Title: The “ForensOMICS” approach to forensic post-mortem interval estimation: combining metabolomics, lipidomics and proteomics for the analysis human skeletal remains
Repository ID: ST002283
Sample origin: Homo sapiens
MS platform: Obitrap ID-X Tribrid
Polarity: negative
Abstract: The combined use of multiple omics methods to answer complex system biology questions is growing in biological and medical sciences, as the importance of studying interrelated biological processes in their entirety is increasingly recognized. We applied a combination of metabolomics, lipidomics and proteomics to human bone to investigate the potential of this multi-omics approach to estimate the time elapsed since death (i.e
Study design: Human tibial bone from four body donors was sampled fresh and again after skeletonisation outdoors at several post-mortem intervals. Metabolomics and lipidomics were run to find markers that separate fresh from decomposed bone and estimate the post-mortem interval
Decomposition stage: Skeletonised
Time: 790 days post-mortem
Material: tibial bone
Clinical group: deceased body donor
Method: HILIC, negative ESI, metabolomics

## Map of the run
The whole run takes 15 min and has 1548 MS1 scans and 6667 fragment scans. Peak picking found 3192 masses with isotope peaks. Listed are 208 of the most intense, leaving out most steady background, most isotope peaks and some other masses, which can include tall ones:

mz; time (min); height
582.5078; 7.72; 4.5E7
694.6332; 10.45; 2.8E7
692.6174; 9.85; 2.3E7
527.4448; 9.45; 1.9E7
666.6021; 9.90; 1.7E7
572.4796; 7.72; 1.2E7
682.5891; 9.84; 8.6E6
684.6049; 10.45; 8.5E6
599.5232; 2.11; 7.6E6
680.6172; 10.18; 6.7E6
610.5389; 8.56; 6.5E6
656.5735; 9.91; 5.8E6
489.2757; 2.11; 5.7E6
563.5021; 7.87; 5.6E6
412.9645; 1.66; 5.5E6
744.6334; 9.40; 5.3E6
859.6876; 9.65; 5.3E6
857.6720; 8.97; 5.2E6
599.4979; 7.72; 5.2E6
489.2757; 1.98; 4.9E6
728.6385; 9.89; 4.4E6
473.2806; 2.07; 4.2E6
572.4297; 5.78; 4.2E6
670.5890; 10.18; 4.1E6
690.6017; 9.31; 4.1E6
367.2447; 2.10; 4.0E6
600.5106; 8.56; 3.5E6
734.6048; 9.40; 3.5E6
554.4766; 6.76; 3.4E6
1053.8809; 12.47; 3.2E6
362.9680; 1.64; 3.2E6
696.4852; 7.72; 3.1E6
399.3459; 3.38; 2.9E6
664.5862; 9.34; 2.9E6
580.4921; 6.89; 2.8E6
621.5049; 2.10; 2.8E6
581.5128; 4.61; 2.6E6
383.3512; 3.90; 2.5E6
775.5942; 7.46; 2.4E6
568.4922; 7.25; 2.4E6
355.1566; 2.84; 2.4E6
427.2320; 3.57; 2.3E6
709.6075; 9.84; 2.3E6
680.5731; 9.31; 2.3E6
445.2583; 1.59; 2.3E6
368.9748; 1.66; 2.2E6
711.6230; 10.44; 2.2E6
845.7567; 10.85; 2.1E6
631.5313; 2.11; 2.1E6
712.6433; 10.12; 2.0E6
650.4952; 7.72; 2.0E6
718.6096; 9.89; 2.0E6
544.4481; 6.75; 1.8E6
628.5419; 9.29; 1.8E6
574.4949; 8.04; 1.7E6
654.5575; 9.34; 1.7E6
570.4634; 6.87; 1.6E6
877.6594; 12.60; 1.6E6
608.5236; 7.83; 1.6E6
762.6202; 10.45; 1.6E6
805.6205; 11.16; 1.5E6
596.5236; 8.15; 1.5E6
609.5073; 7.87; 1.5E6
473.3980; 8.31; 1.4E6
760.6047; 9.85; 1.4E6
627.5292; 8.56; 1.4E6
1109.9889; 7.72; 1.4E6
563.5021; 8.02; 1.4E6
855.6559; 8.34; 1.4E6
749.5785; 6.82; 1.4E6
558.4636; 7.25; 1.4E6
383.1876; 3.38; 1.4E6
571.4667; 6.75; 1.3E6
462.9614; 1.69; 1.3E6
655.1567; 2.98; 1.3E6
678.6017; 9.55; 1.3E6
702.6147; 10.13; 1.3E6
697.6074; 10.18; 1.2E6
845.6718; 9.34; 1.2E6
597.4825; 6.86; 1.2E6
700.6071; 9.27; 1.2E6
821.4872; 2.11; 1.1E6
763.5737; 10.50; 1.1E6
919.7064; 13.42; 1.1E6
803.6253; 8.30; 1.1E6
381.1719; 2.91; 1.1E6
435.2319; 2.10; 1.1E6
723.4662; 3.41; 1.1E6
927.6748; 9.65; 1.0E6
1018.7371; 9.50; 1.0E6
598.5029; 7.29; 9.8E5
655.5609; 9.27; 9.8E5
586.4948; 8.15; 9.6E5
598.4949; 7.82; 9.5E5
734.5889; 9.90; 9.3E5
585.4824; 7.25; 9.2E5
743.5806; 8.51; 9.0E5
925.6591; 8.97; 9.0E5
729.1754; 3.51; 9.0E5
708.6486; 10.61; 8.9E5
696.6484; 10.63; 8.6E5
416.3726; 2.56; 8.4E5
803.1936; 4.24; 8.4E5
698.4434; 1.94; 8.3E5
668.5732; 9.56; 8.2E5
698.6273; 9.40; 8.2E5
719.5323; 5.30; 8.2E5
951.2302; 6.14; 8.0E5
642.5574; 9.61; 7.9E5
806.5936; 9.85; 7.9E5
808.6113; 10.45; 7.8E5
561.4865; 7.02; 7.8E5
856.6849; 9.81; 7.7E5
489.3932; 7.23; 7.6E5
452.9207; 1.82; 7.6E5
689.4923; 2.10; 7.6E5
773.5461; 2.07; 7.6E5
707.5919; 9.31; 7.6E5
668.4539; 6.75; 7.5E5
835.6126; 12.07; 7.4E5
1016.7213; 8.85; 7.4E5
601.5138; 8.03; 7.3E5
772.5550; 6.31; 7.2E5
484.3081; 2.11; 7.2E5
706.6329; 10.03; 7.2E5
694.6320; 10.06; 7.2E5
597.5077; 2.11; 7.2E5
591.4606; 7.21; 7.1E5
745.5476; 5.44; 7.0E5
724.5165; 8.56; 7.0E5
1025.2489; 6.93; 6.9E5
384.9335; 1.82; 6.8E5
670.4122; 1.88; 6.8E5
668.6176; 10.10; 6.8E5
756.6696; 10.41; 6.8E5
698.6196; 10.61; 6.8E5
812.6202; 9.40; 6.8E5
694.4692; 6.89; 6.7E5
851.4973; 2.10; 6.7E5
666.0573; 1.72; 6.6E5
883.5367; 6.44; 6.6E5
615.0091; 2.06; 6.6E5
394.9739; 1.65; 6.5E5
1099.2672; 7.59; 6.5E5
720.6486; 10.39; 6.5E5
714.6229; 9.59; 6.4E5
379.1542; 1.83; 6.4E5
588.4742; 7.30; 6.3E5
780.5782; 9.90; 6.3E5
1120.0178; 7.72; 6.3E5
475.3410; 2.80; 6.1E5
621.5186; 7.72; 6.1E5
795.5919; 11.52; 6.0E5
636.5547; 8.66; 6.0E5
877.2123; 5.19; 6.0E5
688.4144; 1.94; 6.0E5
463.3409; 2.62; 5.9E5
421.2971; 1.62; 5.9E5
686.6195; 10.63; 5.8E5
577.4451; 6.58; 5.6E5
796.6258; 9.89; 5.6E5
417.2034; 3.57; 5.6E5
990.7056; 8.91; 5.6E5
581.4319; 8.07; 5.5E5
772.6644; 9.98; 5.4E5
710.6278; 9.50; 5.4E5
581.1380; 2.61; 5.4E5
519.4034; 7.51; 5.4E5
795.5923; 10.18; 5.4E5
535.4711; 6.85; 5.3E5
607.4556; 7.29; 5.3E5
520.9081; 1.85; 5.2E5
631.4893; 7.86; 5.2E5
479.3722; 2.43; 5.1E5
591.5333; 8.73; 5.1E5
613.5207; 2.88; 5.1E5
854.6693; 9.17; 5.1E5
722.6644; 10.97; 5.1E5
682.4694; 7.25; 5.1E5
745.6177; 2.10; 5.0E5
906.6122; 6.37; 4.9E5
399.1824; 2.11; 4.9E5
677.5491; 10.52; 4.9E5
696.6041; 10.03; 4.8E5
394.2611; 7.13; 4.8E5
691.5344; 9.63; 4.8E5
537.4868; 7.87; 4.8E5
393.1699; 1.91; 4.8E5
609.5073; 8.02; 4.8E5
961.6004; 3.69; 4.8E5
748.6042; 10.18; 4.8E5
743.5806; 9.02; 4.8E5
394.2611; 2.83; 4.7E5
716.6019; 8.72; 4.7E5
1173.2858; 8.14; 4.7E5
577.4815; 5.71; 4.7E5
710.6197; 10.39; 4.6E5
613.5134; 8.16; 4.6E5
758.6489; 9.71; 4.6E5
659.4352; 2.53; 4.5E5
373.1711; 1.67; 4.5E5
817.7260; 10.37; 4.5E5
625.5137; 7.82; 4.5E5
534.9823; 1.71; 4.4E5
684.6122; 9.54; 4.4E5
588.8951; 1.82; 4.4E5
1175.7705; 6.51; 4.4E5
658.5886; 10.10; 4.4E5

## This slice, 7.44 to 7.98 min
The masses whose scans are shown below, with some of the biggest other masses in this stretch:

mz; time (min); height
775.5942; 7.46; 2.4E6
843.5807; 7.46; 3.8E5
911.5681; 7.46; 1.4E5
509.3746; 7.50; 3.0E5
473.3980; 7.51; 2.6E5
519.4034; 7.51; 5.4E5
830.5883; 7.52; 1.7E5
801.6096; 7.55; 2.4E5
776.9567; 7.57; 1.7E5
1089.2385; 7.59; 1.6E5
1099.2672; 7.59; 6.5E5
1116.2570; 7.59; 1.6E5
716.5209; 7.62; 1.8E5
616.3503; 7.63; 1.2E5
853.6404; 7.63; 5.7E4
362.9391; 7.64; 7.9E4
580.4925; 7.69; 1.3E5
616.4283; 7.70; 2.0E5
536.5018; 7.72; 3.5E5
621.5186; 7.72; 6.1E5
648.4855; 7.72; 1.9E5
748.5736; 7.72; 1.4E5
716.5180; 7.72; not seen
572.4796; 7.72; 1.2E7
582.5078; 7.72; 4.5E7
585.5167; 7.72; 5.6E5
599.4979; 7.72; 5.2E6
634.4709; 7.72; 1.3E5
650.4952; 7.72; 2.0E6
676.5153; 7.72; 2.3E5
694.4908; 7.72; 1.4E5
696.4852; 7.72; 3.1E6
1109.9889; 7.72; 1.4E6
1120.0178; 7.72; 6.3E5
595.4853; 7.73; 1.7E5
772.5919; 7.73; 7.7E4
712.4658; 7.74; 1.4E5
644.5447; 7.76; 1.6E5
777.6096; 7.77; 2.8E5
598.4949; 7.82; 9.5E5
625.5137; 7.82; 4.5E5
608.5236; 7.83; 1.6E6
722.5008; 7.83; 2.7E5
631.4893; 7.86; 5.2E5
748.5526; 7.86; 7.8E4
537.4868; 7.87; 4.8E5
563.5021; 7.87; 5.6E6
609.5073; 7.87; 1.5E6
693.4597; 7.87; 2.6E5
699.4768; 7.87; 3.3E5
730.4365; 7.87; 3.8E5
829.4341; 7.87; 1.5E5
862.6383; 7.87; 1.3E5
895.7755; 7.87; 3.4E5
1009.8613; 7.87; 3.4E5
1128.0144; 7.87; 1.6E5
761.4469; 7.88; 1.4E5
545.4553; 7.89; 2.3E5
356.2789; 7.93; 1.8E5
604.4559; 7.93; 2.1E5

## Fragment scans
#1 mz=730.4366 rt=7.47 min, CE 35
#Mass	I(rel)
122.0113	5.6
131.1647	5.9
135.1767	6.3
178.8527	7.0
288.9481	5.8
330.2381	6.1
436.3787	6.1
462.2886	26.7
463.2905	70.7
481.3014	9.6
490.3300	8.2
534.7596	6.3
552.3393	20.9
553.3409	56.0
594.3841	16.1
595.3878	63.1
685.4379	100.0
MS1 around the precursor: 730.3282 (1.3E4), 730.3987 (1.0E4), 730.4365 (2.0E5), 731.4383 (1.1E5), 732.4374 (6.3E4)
Formula candidates: C37H64NO13-, score 0.44. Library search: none.

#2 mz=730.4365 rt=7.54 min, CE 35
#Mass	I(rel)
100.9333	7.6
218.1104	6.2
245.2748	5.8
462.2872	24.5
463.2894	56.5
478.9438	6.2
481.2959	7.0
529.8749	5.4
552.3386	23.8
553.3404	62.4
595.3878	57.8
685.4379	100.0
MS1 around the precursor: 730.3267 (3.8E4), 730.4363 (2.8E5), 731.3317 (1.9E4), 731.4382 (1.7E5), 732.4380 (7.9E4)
Formula candidates: C37H64NO13-, score 0.19. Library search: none.

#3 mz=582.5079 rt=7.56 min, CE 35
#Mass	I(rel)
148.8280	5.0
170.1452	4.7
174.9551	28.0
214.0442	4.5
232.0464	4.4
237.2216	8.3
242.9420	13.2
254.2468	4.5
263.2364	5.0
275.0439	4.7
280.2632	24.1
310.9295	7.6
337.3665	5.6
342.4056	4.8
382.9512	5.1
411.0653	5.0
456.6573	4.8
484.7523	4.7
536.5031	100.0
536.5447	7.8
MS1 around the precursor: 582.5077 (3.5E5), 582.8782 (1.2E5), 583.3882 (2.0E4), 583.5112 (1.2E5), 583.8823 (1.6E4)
Precursor loses CH2O2 to 536.5031. Composition C35H68NO5-; not identified further. A better scan would help confirm this.

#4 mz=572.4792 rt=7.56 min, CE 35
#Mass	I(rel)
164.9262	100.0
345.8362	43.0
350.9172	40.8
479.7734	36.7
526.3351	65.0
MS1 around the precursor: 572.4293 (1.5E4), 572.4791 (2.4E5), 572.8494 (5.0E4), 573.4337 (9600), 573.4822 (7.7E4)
Appears at about the same time as scan 3, and together they fit one molecule, C34H67NO3, as [M+HCOO]- there and [M+Cl]- here. So this ion is probably C34H67ClNO3-.

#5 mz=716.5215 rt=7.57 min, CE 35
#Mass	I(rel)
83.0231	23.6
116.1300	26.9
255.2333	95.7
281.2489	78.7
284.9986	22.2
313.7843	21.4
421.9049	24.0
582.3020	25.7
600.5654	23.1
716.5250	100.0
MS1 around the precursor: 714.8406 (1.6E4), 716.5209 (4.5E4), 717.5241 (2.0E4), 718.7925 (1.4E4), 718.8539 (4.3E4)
Probably PE 34:1, C39H76NO8P, as [M-H]-.

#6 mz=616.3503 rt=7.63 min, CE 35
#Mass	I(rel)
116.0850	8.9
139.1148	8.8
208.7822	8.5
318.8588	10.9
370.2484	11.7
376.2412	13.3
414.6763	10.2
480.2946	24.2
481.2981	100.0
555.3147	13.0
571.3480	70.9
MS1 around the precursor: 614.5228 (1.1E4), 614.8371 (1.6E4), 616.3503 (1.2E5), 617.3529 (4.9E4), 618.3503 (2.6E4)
Formula candidates: C34H50NO9-, score 0.13. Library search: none.

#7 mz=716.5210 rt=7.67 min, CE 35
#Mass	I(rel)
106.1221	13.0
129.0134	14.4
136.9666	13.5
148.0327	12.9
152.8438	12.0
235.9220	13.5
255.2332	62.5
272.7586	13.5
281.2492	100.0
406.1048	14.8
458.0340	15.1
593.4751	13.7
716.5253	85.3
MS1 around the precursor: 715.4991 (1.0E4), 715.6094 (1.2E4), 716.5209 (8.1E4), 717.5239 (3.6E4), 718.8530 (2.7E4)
Probably PE 34:1, C39H76NO8P, as [M-H]-.

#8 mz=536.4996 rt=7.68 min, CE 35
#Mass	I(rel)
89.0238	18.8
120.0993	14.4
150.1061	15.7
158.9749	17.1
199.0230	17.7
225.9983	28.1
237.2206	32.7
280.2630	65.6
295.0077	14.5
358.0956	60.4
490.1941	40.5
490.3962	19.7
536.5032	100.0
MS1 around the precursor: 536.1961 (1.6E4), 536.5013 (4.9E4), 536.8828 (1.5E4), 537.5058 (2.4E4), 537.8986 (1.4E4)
Appears at about the same time as scan 3, and together they fit one molecule, C34H67NO3, as [M+HCOO]- there and [M-H]- here. So this ion is probably C34H66NO3-.

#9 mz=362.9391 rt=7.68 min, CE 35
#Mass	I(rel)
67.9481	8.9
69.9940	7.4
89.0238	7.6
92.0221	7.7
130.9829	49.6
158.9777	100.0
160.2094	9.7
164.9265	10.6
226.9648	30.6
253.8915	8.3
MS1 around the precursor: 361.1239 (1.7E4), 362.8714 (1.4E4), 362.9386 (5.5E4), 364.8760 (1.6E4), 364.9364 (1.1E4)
Reads as inorganic or metal-containing ion.

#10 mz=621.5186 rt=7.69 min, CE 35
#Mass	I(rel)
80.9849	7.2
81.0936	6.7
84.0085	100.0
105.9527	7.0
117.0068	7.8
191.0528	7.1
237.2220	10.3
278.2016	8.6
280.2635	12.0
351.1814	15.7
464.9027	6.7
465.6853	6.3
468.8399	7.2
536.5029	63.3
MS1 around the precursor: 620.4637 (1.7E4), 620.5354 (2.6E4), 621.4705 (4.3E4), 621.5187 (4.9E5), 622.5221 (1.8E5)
Formula candidates: C37H69N2O5-, score 0.27. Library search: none.

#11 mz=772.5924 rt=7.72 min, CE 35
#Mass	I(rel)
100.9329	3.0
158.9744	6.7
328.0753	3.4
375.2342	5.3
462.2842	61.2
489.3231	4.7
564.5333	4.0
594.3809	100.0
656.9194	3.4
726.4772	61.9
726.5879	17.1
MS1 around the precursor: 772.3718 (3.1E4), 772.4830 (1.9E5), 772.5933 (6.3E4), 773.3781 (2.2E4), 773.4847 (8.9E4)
Composition C43H82NO10-; not identified further. Much of the strong signal is not assigned to this ion. The spectrum may be mixed.

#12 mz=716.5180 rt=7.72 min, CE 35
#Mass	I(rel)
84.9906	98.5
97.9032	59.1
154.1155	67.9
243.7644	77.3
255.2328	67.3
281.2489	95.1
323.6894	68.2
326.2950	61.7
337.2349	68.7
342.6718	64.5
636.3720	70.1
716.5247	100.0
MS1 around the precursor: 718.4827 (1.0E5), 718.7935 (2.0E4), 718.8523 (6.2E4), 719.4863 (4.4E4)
Best ion formula, uncertain: C39H75NO8P-. Much of the strong signal is not assigned to this ion.

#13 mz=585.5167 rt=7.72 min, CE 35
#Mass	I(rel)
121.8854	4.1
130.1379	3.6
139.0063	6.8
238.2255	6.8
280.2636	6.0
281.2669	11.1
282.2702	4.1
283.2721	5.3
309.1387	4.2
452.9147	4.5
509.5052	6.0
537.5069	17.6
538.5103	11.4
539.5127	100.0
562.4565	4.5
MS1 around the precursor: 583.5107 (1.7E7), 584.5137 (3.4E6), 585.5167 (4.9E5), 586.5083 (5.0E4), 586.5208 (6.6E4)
Precursor loses CH2O2 to 539.5127. Formula candidates: C34H69N2O5-, score 0.19. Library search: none.

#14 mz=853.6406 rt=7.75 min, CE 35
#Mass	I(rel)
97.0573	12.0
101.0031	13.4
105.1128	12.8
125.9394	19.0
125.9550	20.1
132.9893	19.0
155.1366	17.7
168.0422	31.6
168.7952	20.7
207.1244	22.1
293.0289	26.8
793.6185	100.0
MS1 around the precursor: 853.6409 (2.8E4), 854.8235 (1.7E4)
Precursor loses C2H4O2 to 793.6185. Tentatively the lipid PE-Cer 44:4;O2 (C46H87N2O6P, [M+CH3COO]-). A better scan would help confirm this.

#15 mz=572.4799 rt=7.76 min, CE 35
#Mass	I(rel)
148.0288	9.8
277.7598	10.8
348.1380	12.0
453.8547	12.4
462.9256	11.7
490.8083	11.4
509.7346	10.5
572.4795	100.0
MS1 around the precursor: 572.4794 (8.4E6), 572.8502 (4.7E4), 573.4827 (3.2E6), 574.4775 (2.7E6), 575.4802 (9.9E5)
Comes out with scan 8, and the two masses fit one molecule, C34H67NO3, as [M-H]- there and [M+Cl]- here. So this ion is probably C34H67ClNO3-.

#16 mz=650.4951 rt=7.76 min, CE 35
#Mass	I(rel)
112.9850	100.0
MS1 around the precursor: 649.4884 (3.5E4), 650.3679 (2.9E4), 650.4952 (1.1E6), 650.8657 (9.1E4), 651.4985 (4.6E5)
Elutes with scan 8, and together they fit one molecule, C34H67NO3, as [M-H]- there and [M+CF3COO]- here. Tentatively the lipid Cer 34:1;O2 (C34H67NO3, [M+CF3COO]-). Another ion of the same compound would help confirm this.

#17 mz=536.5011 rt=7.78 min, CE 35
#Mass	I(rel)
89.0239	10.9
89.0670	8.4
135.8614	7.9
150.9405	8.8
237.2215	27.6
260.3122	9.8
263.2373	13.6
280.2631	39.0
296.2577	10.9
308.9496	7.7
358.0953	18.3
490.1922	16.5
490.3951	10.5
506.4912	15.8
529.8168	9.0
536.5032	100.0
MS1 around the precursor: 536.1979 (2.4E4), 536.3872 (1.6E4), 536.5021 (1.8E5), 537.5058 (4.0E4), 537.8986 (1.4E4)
Comes out with scan 16, and together they fit one molecule, C34H67NO3, as [M+CF3COO]- there and [M-H]- here. Precursor loses CH2O to 506.4912. Probably Cer 34:1;O2, C34H67NO3, as [M-H]-. Another ion of the same compound would help confirm this.

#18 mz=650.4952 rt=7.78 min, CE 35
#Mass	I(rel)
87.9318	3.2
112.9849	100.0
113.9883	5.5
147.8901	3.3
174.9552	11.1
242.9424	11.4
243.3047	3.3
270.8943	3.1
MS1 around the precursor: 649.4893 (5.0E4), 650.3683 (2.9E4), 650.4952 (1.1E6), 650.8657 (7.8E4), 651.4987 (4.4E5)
Appears at about the same time as scan 17, and the two masses fit one molecule, C34H67NO3, as [M-H]- there and [M+CF3COO]- here. Tentatively the lipid Cer 34:1;O2 (C34H67NO3, [M+CF3COO]-). Another ion of the same compound would help confirm this.

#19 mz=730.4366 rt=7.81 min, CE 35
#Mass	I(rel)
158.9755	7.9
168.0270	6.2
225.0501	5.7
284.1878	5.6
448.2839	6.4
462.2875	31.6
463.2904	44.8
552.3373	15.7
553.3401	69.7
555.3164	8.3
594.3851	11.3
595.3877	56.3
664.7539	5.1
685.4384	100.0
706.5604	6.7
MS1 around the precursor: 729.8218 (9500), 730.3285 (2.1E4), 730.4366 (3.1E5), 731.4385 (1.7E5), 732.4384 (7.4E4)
Formula candidates: C37H64NO13-, score 0.22. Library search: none.

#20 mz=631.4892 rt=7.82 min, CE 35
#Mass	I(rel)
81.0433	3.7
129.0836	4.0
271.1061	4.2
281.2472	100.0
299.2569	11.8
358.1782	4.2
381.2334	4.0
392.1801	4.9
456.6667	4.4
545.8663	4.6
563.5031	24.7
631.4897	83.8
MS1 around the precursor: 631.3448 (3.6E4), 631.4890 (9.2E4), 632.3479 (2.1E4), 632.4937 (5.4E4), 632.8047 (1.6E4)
[M-H+HCOONa]- of C36H68O4; a weak lead is 12-hydroxy stearic acid-C18:1, CCCCCCCCC=CCCCCCCCC(=O)OC(CCCCCC)CCCCCCCCCCC(=O)O or something close to it. Another ion of the same compound would help confirm this.

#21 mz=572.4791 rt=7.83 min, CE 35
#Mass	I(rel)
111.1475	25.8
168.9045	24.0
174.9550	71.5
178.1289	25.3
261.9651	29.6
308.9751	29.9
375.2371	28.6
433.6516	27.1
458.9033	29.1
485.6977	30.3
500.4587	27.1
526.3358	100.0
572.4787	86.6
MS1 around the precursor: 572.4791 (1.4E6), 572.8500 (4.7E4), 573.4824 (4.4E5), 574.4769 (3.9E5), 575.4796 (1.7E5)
Elutes with scan 17, and the two masses fit one molecule, C34H67NO3, as [M-H]- there and [M+Cl]- here. That would make the ion C34H67ClNO3-.

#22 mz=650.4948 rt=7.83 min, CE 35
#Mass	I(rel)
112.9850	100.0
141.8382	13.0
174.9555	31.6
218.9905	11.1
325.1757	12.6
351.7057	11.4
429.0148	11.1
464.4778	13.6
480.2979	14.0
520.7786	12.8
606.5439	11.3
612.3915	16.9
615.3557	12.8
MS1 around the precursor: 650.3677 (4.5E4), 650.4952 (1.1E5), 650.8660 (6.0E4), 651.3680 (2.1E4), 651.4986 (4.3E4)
Comes out with scan 17, and together they fit one molecule, C34H67NO3, as [M-H]- there and [M+CF3COO]- here. From this scan alone: Best ion formula, uncertain: C36H69NNaO7-. Another ion of the same compound would help confirm this.

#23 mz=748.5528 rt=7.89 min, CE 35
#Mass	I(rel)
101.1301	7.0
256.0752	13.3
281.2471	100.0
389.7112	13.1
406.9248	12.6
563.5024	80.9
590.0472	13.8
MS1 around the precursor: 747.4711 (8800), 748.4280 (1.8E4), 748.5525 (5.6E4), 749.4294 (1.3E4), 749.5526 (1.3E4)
Formula candidates: C40H79NO9P-, score 0.22. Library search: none.

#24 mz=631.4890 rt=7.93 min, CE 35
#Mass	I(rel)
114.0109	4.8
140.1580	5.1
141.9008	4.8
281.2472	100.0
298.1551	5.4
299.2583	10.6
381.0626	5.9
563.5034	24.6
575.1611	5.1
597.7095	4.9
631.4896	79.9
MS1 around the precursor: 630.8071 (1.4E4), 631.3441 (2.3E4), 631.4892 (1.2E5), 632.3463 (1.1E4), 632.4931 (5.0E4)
[M-H+HCOONa]- of C36H68O4; a weak lead is 12-hydroxy stearic acid-C18:1, CCCCCCCCC=CCCCCCCCC(=O)OC(CCCCCC)CCCCCCCCCCC(=O)O or something close to it. Another ion of the same compound would help confirm this.

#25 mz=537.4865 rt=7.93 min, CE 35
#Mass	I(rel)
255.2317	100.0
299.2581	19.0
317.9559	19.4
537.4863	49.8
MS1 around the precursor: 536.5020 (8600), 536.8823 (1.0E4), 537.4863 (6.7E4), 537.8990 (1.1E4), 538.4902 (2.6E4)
C34H65O4-; most likely C34H66O4 as [M-H]-. No structure assigned.
Ranked candidates for C34H66O4 [M-H]-:
  2-hexadecanoyloxyoctadecanoic acid, CCCCCCCCCCCCCCCCC(OC(=O)CCCCCCCCCCCCCCC)C(=O)O: 0.26
  18-hexadecanoyloxyoctadecanoic acid, CCCCCCCCCCCCCCCC(=O)OCCCCCCCCCCCCCCCCCC(=O)O: 0.08
  Hexadecanoyl-8-hydroxyoctadecanoate ester, CCCCCCCCCCCCCCCC(=O)OC(CCCCCCCCCC)CCCCCCC(=O)O: 0.06
  Hexadecanoyl-11-hydroxyoctadecanoate ester, CCCCCCCCCCCCCCCC(=O)OC(CCCCCCC)CCCCCCCCCC(=O)O: 0.06
  3-hexadecanoyloxyoctadecanoic acid, CCCCCCCCCCCCCCCC(=O)OC(CCCCCCCCCCCCCCC)CC(=O)O: 0.05
  none of these: 0.49

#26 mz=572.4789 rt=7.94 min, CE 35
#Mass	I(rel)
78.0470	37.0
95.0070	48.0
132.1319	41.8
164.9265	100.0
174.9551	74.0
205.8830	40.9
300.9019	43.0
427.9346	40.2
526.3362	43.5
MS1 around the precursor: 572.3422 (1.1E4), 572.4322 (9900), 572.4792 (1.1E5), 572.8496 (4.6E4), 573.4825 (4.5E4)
Comes out with scan 17, and the two masses fit one molecule, C34H67NO3, as [M-H]- there and [M+Cl]- here. That would make the ion C34H67ClNO3-.

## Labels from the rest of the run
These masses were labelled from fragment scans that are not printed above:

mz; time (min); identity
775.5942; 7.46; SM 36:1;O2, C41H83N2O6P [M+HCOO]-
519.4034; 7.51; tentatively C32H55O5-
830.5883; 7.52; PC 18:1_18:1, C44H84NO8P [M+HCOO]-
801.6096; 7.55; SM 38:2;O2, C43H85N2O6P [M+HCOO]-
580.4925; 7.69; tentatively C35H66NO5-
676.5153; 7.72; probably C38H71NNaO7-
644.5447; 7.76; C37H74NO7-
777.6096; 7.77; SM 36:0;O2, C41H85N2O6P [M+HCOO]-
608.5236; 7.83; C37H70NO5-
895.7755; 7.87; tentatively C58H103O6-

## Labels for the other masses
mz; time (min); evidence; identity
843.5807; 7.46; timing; probably [M+HCOO+HCOONa]- of the molecule that gives 775.5942 (SM 36:1;O2)
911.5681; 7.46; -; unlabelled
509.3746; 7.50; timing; probably [M+Cl]- of the molecule that gives 519.4034 (tentatively C31H54O3)
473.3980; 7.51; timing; probably [M-H]- of the molecule that gives 519.4034 (tentatively C31H54O3)
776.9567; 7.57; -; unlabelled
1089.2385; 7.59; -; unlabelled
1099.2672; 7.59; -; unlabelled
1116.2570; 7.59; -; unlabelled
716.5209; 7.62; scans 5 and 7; likely PE 34:1, C39H76NO8P [M-H]-
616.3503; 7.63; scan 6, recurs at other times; unlabelled (perhaps background, or a peak's tail)
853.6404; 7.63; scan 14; tentatively PE-Cer 44:4;O2, C46H87N2O6P [M+CH3COO]-
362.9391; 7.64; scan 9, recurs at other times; probably an inorganic or metal-containing ion (perhaps background, or a peak's tail)
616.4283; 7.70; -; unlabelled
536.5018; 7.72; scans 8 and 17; likely Cer 34:1;O2, C34H67NO3 [M-H]-
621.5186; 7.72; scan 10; unlabelled
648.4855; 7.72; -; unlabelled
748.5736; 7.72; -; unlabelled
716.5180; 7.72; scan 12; tentatively C39H75NO8P- (the spectrum may be mixed) (not in the survey scan, so doubtful)
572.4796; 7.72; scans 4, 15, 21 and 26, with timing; probably [M+Cl]- of the molecule that gives 536.5018 (likely Cer 34:1;O2)
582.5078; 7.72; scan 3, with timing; probably [M+HCOO]- of the molecule that gives 536.5018 (likely Cer 34:1;O2)
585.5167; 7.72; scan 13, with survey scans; probably an isotope peak of 582.5078
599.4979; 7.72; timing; probably [M+NO3]- of the molecule that gives 536.5018 (likely Cer 34:1;O2)
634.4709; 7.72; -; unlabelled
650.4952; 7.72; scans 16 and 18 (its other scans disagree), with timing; probably [M+CF3COO]- of the molecule that gives 536.5018 (likely Cer 34:1;O2)
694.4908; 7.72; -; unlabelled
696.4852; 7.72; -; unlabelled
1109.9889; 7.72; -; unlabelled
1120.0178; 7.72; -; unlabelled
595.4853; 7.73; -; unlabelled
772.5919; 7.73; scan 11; probably C43H82NO10- (the spectrum may be mixed)
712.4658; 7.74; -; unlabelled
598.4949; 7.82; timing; probably [M+Cl]- of the molecule that gives 608.5236 (C36H69NO3)
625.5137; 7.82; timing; probably [M+NO3]- of the molecule that gives 608.5236 (C36H69NO3)
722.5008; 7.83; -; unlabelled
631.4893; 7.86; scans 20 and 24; tentatively 12-hydroxy stearic acid-C18:1 or an isomer, C36H68O4 [M-H+HCOONa]-
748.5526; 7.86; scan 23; unlabelled
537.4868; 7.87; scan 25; probably C34H66O4 [M-H]-
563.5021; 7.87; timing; probably [M-H]- of the molecule that gives 631.4893 (tentatively 12-hydroxy stearic acid-C18:1 or an isomer)
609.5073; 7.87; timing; probably [M+HCOO]- of the molecule that gives 631.4893 (tentatively 12-hydroxy stearic acid-C18:1 or an isomer)
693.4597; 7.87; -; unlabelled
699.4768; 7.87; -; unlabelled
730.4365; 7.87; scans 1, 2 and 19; unlabelled
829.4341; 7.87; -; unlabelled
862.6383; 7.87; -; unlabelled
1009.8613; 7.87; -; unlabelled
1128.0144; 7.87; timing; probably [2M-H]- of the molecule that gives 631.4893 (tentatively 12-hydroxy stearic acid-C18:1 or an isomer)
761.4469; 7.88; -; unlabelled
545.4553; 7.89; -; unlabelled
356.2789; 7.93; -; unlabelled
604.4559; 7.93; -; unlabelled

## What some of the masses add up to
- At 7.46 min, 2 masses probably come from one molecule, SM 36:1;O2 (C41H83N2O6P): 775.5942 [M+HCOO]- and 843.5807 [M+HCOO+HCOONa]-.
- At 7.51 min, 3 masses probably come from one molecule, C31H54O3: 519.4034 [M+HCOO]-, 473.3980 [M-H]- and 509.3746 [M+Cl]-.
- At 7.72 min, 5 masses probably come from one molecule, likely Cer 34:1;O2 (C34H67NO3): 536.5018 [M-H]-, 582.5078 [M+HCOO]-, 572.4796 [M+Cl]-, 599.4979 [M+NO3]- and 650.4952 [M+CF3COO]-.
- At 7.83 min, 3 masses probably come from one molecule, C36H69NO3: 608.5236 [M+HCOO]-, 598.4949 [M+Cl]- and 625.5137 [M+NO3]-.
- At 7.86 min, 4 masses probably come from one molecule, tentatively 12-hydroxy stearic acid-C18:1 or an isomer (C36H68O4): 631.4893 [M-H+HCOONa]-, 563.5021 [M-H]-, 609.5073 [M+HCOO]- and 1128.0144 [2M-H]-.